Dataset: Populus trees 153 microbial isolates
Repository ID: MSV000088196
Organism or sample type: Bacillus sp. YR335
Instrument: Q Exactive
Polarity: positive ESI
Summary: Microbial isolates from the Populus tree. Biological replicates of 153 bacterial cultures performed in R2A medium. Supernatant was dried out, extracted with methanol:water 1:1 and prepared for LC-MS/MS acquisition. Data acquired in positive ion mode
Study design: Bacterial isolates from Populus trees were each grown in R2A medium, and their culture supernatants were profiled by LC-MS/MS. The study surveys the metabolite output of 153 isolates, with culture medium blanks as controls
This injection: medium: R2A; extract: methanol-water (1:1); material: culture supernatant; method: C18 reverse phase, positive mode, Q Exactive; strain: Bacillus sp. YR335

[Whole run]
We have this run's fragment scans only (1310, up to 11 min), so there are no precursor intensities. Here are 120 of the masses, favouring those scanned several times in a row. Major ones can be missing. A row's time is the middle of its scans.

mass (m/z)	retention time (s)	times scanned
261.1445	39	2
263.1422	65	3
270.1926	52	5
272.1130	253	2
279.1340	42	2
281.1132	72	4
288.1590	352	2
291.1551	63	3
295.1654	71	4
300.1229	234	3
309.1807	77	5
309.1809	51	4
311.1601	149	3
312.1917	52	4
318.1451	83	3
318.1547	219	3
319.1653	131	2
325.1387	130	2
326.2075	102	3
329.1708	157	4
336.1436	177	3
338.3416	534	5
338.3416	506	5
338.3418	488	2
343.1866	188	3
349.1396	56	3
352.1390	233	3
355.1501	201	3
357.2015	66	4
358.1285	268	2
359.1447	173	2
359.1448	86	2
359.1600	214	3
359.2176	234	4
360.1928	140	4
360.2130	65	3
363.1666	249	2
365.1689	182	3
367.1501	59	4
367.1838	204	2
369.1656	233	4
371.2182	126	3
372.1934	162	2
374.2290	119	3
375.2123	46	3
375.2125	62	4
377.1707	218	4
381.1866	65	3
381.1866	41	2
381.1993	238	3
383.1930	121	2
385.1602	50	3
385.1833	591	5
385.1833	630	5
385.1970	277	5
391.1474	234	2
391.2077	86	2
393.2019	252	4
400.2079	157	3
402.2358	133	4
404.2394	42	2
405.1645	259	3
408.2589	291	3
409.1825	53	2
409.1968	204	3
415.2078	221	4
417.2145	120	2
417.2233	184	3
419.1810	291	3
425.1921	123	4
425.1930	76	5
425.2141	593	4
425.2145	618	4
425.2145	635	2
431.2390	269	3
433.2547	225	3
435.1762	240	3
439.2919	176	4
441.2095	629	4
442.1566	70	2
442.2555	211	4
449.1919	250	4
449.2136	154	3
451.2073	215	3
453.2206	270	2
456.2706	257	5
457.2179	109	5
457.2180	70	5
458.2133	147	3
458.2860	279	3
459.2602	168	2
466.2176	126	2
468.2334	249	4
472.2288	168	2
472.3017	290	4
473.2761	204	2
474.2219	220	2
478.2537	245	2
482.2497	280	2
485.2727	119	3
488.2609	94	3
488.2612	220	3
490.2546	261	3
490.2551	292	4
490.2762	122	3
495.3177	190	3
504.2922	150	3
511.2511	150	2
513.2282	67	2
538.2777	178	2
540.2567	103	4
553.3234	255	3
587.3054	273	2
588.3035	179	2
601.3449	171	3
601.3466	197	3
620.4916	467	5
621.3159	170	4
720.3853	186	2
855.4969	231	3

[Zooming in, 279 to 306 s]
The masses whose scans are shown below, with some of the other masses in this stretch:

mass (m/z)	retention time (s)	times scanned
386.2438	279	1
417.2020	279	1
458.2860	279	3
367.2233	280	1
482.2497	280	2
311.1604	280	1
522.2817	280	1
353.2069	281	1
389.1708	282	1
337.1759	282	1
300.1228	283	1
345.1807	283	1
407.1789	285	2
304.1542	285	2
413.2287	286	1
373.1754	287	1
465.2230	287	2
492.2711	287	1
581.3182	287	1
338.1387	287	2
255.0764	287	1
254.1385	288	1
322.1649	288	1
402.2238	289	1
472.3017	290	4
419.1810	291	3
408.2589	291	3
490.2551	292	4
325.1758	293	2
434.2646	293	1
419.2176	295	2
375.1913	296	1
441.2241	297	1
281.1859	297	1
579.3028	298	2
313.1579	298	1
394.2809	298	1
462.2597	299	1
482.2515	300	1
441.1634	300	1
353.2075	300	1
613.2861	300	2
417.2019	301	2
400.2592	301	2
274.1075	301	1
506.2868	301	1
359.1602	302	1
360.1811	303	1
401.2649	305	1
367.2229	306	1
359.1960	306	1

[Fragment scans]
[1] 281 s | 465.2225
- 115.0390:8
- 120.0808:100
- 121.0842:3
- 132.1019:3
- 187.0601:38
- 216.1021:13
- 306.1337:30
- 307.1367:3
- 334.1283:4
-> Fragments with one fitting formula: 115.0390 C5H7O3+. No confident formula. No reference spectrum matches.

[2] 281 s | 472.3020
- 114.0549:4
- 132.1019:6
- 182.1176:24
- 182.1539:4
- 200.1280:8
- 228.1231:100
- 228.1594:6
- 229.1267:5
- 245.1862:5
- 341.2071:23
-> Ion C23H42N3O7+, likely [M+H]+ of C23H41N3O7; structure open. Estimated probability 0.95. Likely class: Carboxylic acids and derivatives.
Peak formulas, by exact mass: 341.2071 C17H29N2O5+ | 245.1862 C12H25N2O3+ | 228.1594 C12H22NO3+ | 228.1231 C11H18NO4+ | 200.1280 C10H18NO3+ | 182.1539 C11H20NO+ | 182.1176 C10H16NO2+ | 132.1019 C6H14NO2+ | 114.0549 C5H8NO2+

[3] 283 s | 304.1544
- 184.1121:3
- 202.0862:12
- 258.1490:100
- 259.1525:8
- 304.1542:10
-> Ion C17H22NO4+, likely [M+H]+ of C17H21NO4; structure open. Estimated probability 0.99.
Peak formulas, by exact mass: 304.1542 precursor | 258.1490 C16H20NO2+ | 202.0862 C12H12NO2+

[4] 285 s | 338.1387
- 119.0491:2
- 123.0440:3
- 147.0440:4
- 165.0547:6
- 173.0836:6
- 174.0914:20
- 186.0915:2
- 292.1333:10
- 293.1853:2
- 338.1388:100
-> Ion formula probably C20H20NO4+. Estimated probability 0.84.
Peak formulas, by exact mass: 338.1388 precursor | 292.1333 C19H18NO2+ | 186.0915 C12H12NO+ | 174.0914 C11H12NO+ | 173.0836 C11H11NO+• | 165.0547 C9H9O3+ | 147.0440 C9H7O2+ | 123.0440 C7H7O2+ | 119.0491 C8H7O+

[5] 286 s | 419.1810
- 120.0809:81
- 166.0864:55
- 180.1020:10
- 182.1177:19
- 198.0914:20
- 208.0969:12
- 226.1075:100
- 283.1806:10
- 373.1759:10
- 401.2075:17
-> Ion C21H27N2O7+, likely [M+H]+ of C21H26N2O7; structure open. Estimated probability 0.85. Likely class: Carboxylic acids and derivatives.
Peak formulas, by exact mass: 373.1759 C20H25N2O5+ | 283.1806 C18H23N2O+ | 226.1075 C11H16NO4+ | 208.0969 C11H14NO3+ | 198.0914 C13H12NO+ | 182.1177 C10H16NO2+ | 180.1020 C10H14NO2+ | 166.0864 C9H12NO2+

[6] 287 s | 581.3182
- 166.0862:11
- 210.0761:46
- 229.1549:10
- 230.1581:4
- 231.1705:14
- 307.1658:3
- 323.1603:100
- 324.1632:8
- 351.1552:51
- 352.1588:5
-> Ranked ion formulas (unconfirmed): C28H45N4O9+, score 0.24. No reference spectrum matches.

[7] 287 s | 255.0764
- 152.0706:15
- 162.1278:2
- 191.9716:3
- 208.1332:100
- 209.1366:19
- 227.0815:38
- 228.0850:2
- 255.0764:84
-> Ion formula C14H11N2O3+; adduct and structure open. A better scan would help confirm this.

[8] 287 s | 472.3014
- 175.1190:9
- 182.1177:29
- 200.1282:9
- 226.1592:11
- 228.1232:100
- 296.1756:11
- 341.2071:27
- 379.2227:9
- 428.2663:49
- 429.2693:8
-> Ion C23H42N3O7+, likely [M+H]+ of C23H41N3O7; structure open. Estimated probability 0.90. Likely class: Carboxylic acids and derivatives.
Peak formulas, by exact mass: 379.2227 C20H31N2O5+ | 341.2071 C17H29N2O5+ | 228.1232 C11H18NO4+ | 226.1592 C16H20N+ | 200.1282 C10H18NO3+ | 182.1177 C10H16NO2+

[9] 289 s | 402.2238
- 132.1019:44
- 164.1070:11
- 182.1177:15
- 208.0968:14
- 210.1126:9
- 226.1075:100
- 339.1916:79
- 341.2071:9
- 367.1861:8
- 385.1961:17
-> Ion formula C18H32N3O7+; adduct and structure open. Estimated probability 0.99. Likely class: Carboxylic acids and derivatives.
Peak formulas, by exact mass: 385.1961 C18H29N2O7+ | 367.1861 C18H27N2O6+ | 341.2071 C17H29N2O5+ | 339.1916 C17H27N2O5+ | 226.1075 C11H16NO4+ | 210.1126 C11H16NO3+ | 208.0968 C11H14NO3+ | 182.1177 C10H16NO2+ | 164.1070 C10H14NO+ | 132.1019 C6H14NO2+

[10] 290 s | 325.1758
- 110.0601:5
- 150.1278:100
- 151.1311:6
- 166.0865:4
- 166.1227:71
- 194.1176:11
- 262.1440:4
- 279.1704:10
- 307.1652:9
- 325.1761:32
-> Ion formula C16H25N2O5+; adduct and structure open. Estimated probability 0.97. Likely class: Carboxylic acids and derivatives.
Peak formulas, by exact mass: 325.1761 precursor | 307.1652 C16H23N2O4+ | 279.1704 C15H23N2O3+ | 262.1440 C15H20NO3+ | 194.1176 C11H16NO2+ | 166.1227 C10H16NO+ | 166.0865 C9H12NO2+ | 150.1278 C10H16N+ | 110.0601 C6H8NO+

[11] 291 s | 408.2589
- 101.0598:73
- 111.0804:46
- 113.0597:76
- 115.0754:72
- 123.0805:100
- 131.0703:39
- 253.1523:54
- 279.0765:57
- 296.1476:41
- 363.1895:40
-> Ion formula probably C19H38NO8+. A better scan would help confirm this. Estimated probability 0.75.
Peak formulas, by exact mass: 131.0703 C6H11O3+ | 123.0805 C8H11O+ | 115.0754 C6H11O2+ | 113.0597 C6H9O2+ | 111.0804 C7H11O+ | 101.0598 C5H9O2+

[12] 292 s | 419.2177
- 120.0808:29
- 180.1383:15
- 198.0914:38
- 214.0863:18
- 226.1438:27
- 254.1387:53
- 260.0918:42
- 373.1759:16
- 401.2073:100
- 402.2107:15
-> Ion C22H31N2O6+, likely [M+H]+ of C22H30N2O6; structure open. Estimated probability 0.86.
Peak formulas, by exact mass: 401.2073 C22H29N2O5+ | 373.1759 C20H25N2O5+ | 260.0918 C14H14NO4+ | 254.1387 C13H20NO4+ | 226.1438 C12H20NO3+ | 214.0863 C13H12NO2+ | 198.0914 C13H12NO+ | 180.1383 C11H18NO+

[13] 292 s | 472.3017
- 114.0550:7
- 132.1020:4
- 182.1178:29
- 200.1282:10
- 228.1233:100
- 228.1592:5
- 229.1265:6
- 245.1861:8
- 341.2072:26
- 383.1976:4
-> Ion C23H42N3O7+, likely [M+H]+ of C23H41N3O7; structure open. Estimated probability 0.95. Likely class: Carboxylic acids and derivatives.
Peak formulas, by exact mass: 341.2072 C17H29N2O5+ | 245.1861 C12H25N2O3+ | 228.1592 C12H22NO3+ | 228.1233 C11H18NO4+ | 200.1282 C10H18NO3+ | 182.1178 C10H16NO2+ | 132.1020 C6H14NO2+ | 114.0550 C5H8NO2+

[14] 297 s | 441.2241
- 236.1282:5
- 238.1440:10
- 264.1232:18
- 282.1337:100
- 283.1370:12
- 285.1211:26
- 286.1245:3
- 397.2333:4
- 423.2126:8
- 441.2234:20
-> Mass differences fit C8H13NO5 to 238.1440. Ranked ion formulas (unconfirmed): C21H33N2O8+, score 0.64. Top candidate: [M+H]+ of C21H32N2O8. If C21H33N2O8+: peaks explained: 423.2126 C21H31N2O7+, 282.1337 C14H20NO5+, 264.1232 C14H18NO4+, 238.1440 C13H20NO3+, 236.1282 C13H18NO3+. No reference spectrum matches.

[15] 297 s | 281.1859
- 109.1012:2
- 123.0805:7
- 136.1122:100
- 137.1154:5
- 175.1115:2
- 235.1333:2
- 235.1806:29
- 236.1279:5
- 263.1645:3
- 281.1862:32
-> Ion formula C15H25N2O3+; adduct and structure open. Estimated probability 0.98. Likely class: Carboxylic acids and derivatives.
Peak formulas, by exact mass: 281.1862 precursor | 236.1279 C13H18NO3+ | 235.1806 C14H23N2O+ | 136.1122 C9H14N+ | 123.0805 C8H11O+

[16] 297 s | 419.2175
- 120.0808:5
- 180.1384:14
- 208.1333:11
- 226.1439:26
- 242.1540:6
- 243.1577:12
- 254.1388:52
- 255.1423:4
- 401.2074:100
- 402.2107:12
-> Ion C22H31N2O6+, likely [M+H]+ of C22H30N2O6; structure open. Estimated probability 0.96.
Peak formulas, by exact mass: 401.2074 C22H29N2O5+ | 254.1388 C13H20NO4+ | 242.1540 C16H20NO+ | 226.1439 C12H20NO3+ | 208.1333 C12H18NO2+ | 180.1384 C11H18NO+

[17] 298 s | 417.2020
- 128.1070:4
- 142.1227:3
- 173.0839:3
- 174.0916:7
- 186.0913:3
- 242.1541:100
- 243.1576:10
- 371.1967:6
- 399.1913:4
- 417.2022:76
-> Ion formula probably C22H29N2O6+. Estimated probability 0.90. Likely class: Carboxylic acids and derivatives.
Peak formulas, by exact mass: 417.2022 precursor | 371.1967 C21H27N2O4+ | 242.1541 C16H20NO+ | 174.0916 C11H12NO+

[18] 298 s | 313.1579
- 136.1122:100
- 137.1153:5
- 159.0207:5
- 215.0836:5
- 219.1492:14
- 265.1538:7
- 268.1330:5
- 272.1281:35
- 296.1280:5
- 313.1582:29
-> Ion formula probably C15H25N2O3S+. Estimated probability 0.52.
Peak formulas, by exact mass: 313.1582 precursor | 265.1538 C14H21N2O3+ | 219.1492 C13H19N2O+ | 136.1122 C9H14N+

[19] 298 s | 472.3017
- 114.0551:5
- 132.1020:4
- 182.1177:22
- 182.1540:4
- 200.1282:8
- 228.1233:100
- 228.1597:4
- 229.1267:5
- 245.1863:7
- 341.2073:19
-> Ion C23H42N3O7+, likely [M+H]+ of C23H41N3O7; structure open. Estimated probability 0.95. Likely class: Carboxylic acids and derivatives.
Peak formulas, by exact mass: 341.2073 C17H29N2O5+ | 245.1863 C12H25N2O3+ | 228.1597 C12H22NO3+ | 228.1233 C11H18NO4+ | 200.1282 C10H18NO3+ | 182.1177 C10H16NO2+ | 132.1020 C6H14NO2+ | 114.0551 C5H8NO2+

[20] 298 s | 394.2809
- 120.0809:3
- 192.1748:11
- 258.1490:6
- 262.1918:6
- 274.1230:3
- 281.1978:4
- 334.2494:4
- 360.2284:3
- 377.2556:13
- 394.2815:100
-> Ion formula probably C20H36N5O3+. Estimated probability 0.70.
Peak formulas, by exact mass: 394.2815 precursor | 377.2556 C20H33N4O3+ | 334.2494 C19H32N3O2+ | 281.1978 C14H25N4O2+ | 262.1918 C15H24N3O+ | 192.1748 C13H22N+

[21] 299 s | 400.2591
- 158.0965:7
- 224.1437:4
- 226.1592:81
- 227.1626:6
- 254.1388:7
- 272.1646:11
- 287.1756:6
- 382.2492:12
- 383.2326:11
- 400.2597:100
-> Ion formula C23H34N3O3+; adduct and structure open. Estimated probability 0.96.
Peak formulas, by exact mass: 400.2597 precursor | 383.2326 C23H31N2O3+ | 382.2492 C23H32N3O2+ | 287.1756 C17H23N2O2+ | 272.1646 C17H22NO2+ | 226.1592 C16H20N+ | 224.1437 C16H18N+ | 158.0965 C11H12N+

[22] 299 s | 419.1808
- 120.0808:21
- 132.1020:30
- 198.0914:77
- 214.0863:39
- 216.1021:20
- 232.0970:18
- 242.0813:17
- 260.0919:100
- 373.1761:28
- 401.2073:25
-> Ion C21H27N2O7+, likely [M+H]+ of C21H26N2O7; structure open. Estimated probability 0.87. Likely class: Carboxylic acids and derivatives.
Peak formulas, by exact mass: 373.1761 C20H25N2O5+ | 260.0919 C14H14NO4+ | 242.0813 C14H12NO3+ | 232.0970 C13H14NO3+ | 216.1021 C13H14NO2+ | 214.0863 C13H12NO2+ | 198.0914 C13H12NO+ | 132.1020 C6H14NO2+

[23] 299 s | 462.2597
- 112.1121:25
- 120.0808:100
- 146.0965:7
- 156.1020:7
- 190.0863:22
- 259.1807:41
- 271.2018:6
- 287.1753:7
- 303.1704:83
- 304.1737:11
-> Ion C24H36N3O6+, likely [M+H]+ of C24H35N3O6; structure open. Estimated probability 0.87. Likely class: Carboxylic acids and derivatives.
Peak formulas, by exact mass: 303.1704 C17H23N2O3+ | 287.1753 C17H23N2O2+ | 271.2018 C14H27N2O3+ | 259.1807 C16H23N2O+ | 190.0863 C11H12NO2+ | 156.1020 C8H14NO2+ | 146.0965 C10H12N+ | 112.1121 C7H14N+

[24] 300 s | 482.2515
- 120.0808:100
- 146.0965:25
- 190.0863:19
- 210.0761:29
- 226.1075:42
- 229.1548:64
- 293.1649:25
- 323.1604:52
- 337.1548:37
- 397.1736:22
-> Ion formula probably C28H36NO6+. A better scan would help confirm this.

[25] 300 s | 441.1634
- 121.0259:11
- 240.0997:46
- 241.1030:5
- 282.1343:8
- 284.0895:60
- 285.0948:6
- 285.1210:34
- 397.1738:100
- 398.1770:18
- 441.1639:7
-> Ion formula probably C21H26N2NaO7+. Estimated probability 0.59.
Peak formulas, by exact mass: 441.1639 precursor | 397.1738 C20H26N2NaO5+ | 285.1210 C14H18N2NaO3+ | 284.0895 C14H15NNaO4+ | 282.1343 C14H20NO5+ | 240.0997 C13H15NNaO2+ | 121.0259 C5H6NaO2+

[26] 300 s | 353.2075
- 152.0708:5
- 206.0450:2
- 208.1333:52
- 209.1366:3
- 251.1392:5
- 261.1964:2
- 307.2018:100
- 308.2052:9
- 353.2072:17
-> Ion C18H29N2O5+, likely [M+H]+ of C18H28N2O5; structure open. Estimated probability 0.93. Likely class: Carboxylic acids and derivatives.
Peak formulas, by exact mass: 353.2072 precursor | 307.2018 C17H27N2O3+ | 251.1392 C13H19N2O3+ | 208.1333 C12H18NO2+ | 152.0708 C8H10NO2+

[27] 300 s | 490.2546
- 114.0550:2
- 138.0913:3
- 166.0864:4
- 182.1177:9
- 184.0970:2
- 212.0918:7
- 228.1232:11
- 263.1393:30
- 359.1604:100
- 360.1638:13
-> Ion C25H36N3O7+, likely [M+H]+ of C25H35N3O7; structure open. Estimated probability 0.88.
Peak formulas, by exact mass: 359.1604 C19H23N2O5+ | 263.1393 C14H19N2O3+ | 228.1232 C11H18NO4+ | 212.0918 C10H14NO4+ | 182.1177 C10H16NO2+

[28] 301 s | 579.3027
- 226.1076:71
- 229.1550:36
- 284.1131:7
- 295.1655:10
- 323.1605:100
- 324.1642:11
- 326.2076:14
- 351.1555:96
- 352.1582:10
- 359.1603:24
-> Ion C28H43N4O9+, likely [M+H]+ of C28H42N4O9; structure open. Estimated probability 0.77.
Peak formulas, by exact mass: 359.1603 C19H23N2O5+ | 351.1555 C17H23N2O6+ | 326.2076 C16H28N3O4+ | 323.1605 C16H23N2O5+ | 295.1655 C15H23N2O4+ | 284.1131 C13H18NO6+ | 229.1550 C11H21N2O3+ | 226.1076 C11H16NO4+

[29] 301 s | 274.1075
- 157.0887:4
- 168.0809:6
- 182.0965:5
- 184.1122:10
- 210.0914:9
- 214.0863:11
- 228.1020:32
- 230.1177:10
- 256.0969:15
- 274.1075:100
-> Ion C15H16NO4+, likely [M+H]+ of C15H15NO4; structure open. Estimated probability 0.94.
Structure candidates for C15H15NO4 [M+H]+, most likely first: Cc1ccc(C(=O)O)n1C(Cc1ccccc1)C(=O)O (in silico) 0.09 | 3,4-dimethyl-4-phenyl-1H-pyridine-2,6-dicarboxylic acid, CC1=C(C(=O)O)NC(C(=O)O)=CC1(C)c1ccccc1 0.03 | CC1=C(C(=O)O)C(c2ccccc2)C(C)C(C(=O)O)=N1 0.03 | something else 0.85
Peak formulas, by exact mass: 274.1075 precursor | 256.0969 C15H14NO3+ | 230.1177 C14H16NO2+ | 228.1020 C14H14NO2+ | 214.0863 C13H12NO2+ | 210.0914 C14H12NO+ | 184.1122 C13H14N+ | 182.0965 C13H12N+ | 168.0809 C12H10N+ | 157.0887 C11H11N+•

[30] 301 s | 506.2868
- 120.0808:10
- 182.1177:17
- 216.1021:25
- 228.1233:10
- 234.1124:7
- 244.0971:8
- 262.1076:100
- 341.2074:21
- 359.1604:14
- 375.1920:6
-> Ion C26H40N3O7+, likely [M+H]+ of C26H39N3O7; structure open. Estimated probability 0.86.
Peak formulas, by exact mass: 375.1920 C20H27N2O5+ | 359.1604 C19H23N2O5+ | 341.2074 C17H29N2O5+ | 262.1076 C14H16NO4+ | 244.0971 C14H14NO3+ | 234.1124 C13H16NO3+ | 228.1233 C11H18NO4+ | 216.1021 C13H14NO2+ | 182.1177 C10H16NO2+

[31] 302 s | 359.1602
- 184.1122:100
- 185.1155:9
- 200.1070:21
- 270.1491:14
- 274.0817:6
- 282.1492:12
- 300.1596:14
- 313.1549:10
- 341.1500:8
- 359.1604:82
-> Ion formula C19H23N2O5+; adduct and structure open. Estimated probability 0.98.
Peak formulas, by exact mass: 359.1604 precursor | 341.1500 C19H21N2O4+ | 313.1549 C18H21N2O3+ | 300.1596 C18H22NO3+ | 282.1492 C18H20NO2+ | 270.1491 C17H20NO2+ | 200.1070 C13H14NO+ | 184.1122 C13H14N+

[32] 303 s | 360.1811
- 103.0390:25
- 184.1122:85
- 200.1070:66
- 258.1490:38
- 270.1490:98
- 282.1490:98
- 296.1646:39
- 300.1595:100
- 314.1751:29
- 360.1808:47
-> Ion C20H26NO5+, likely [M+H]+ of C20H25NO5; structure open. Estimated probability 0.75.
Peak formulas, by exact mass: 360.1808 precursor | 314.1751 C19H24NO3+ | 300.1595 C18H22NO3+ | 296.1646 C19H22NO2+ | 282.1490 C18H20NO2+ | 270.1490 C17H20NO2+ | 258.1490 C16H20NO2+ | 200.1070 C13H14NO+ | 184.1122 C13H14N+ | 103.0390 C4H7O3+

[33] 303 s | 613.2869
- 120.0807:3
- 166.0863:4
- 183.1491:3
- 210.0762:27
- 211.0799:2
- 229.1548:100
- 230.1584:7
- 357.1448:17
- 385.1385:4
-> Ranked ion formulas (unconfirmed): C31H41N4O9+, score 0.08. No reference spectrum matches.

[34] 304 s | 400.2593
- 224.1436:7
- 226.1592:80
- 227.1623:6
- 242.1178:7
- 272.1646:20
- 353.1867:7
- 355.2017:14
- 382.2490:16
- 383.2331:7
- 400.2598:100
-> Ion formula C23H34N3O3+; adduct and structure open. Estimated probability 0.96.
Peak formulas, by exact mass: 400.2598 precursor | 383.2331 C23H31N2O3+ | 382.2490 C23H32N3O2+ | 355.2017 C21H27N2O3+ | 272.1646 C17H22NO2+ | 242.1178 C15H16NO2+ | 226.1592 C16H20N+ | 224.1436 C16H18N+

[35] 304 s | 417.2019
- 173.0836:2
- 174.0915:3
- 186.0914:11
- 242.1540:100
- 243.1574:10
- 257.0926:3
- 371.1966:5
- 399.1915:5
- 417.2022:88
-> Ion formula probably C22H29N2O6+. Estimated probability 0.90. Likely class: Carboxylic acids and derivatives.
Peak formulas, by exact mass: 417.2022 precursor | 399.1915 C22H27N2O5+ | 371.1966 C21H27N2O4+ | 242.1540 C16H20NO+ | 186.0914 C12H12NO+

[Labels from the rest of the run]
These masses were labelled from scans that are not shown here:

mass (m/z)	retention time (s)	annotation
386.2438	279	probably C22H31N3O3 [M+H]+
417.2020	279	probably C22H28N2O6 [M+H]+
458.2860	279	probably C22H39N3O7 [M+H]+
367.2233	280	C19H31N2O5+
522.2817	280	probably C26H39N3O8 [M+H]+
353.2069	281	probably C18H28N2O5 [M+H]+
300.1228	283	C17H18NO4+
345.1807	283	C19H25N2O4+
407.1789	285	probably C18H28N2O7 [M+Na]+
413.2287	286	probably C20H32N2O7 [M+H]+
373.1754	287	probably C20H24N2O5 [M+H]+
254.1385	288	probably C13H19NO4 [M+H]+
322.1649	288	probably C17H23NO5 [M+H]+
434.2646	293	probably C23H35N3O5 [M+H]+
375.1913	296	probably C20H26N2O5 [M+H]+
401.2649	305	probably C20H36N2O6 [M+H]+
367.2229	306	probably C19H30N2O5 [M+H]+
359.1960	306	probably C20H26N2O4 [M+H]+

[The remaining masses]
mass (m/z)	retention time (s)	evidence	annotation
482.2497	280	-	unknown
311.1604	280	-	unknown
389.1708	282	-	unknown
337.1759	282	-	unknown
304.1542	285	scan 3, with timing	probably [M+H-H2O]+ of the molecule that gives 322.1649 (C17H23NO5)
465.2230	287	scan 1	unknown
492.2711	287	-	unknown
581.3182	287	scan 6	unknown
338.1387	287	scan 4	tentatively C20H20NO4+
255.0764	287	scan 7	probably C14H11N2O3+
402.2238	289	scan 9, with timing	probably [M+NH4]+ of the molecule that gives 407.1789 (C18H28N2O7)
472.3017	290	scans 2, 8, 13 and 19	probably C23H41N3O7 [M+H]+
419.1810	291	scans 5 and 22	probably C21H26N2O7 [M+H]+
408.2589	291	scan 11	tentatively C19H38NO8+
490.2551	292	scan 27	probably C25H35N3O7 [M+H]+
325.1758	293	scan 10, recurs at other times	C16H25N2O5+ (perhaps background, or a peak's tail)
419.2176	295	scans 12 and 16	probably C22H30N2O6 [M+H]+
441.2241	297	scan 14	unknown
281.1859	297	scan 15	C15H25N2O3+
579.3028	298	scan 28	probably C28H42N4O9 [M+H]+
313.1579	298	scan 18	tentatively C15H25N2O3S+
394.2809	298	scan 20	tentatively C20H36N5O3+
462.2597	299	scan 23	probably C24H35N3O6 [M+H]+
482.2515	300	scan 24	tentatively C28H36NO6+
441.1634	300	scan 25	tentatively C21H26N2NaO7+
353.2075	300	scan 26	probably C18H28N2O5 [M+H]+
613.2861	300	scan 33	unknown
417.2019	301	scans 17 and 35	tentatively C22H29N2O6+
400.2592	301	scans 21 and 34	C23H34N3O3+
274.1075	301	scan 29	probably C15H15NO4 [M+H]+
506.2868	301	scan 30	probably C26H39N3O7 [M+H]+
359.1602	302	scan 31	C19H23N2O5+
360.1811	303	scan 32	probably C20H25NO5 [M+H]+

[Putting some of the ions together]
- At 285 s, 2 masses probably come from one molecule, C18H28N2O7: 407.1789 [M+Na]+ and 402.2238 [M+NH4]+.
- At 288 s, 2 masses probably come from one molecule, C17H23NO5: 322.1649 [M+H]+ and 304.1542 [M+H-H2O]+.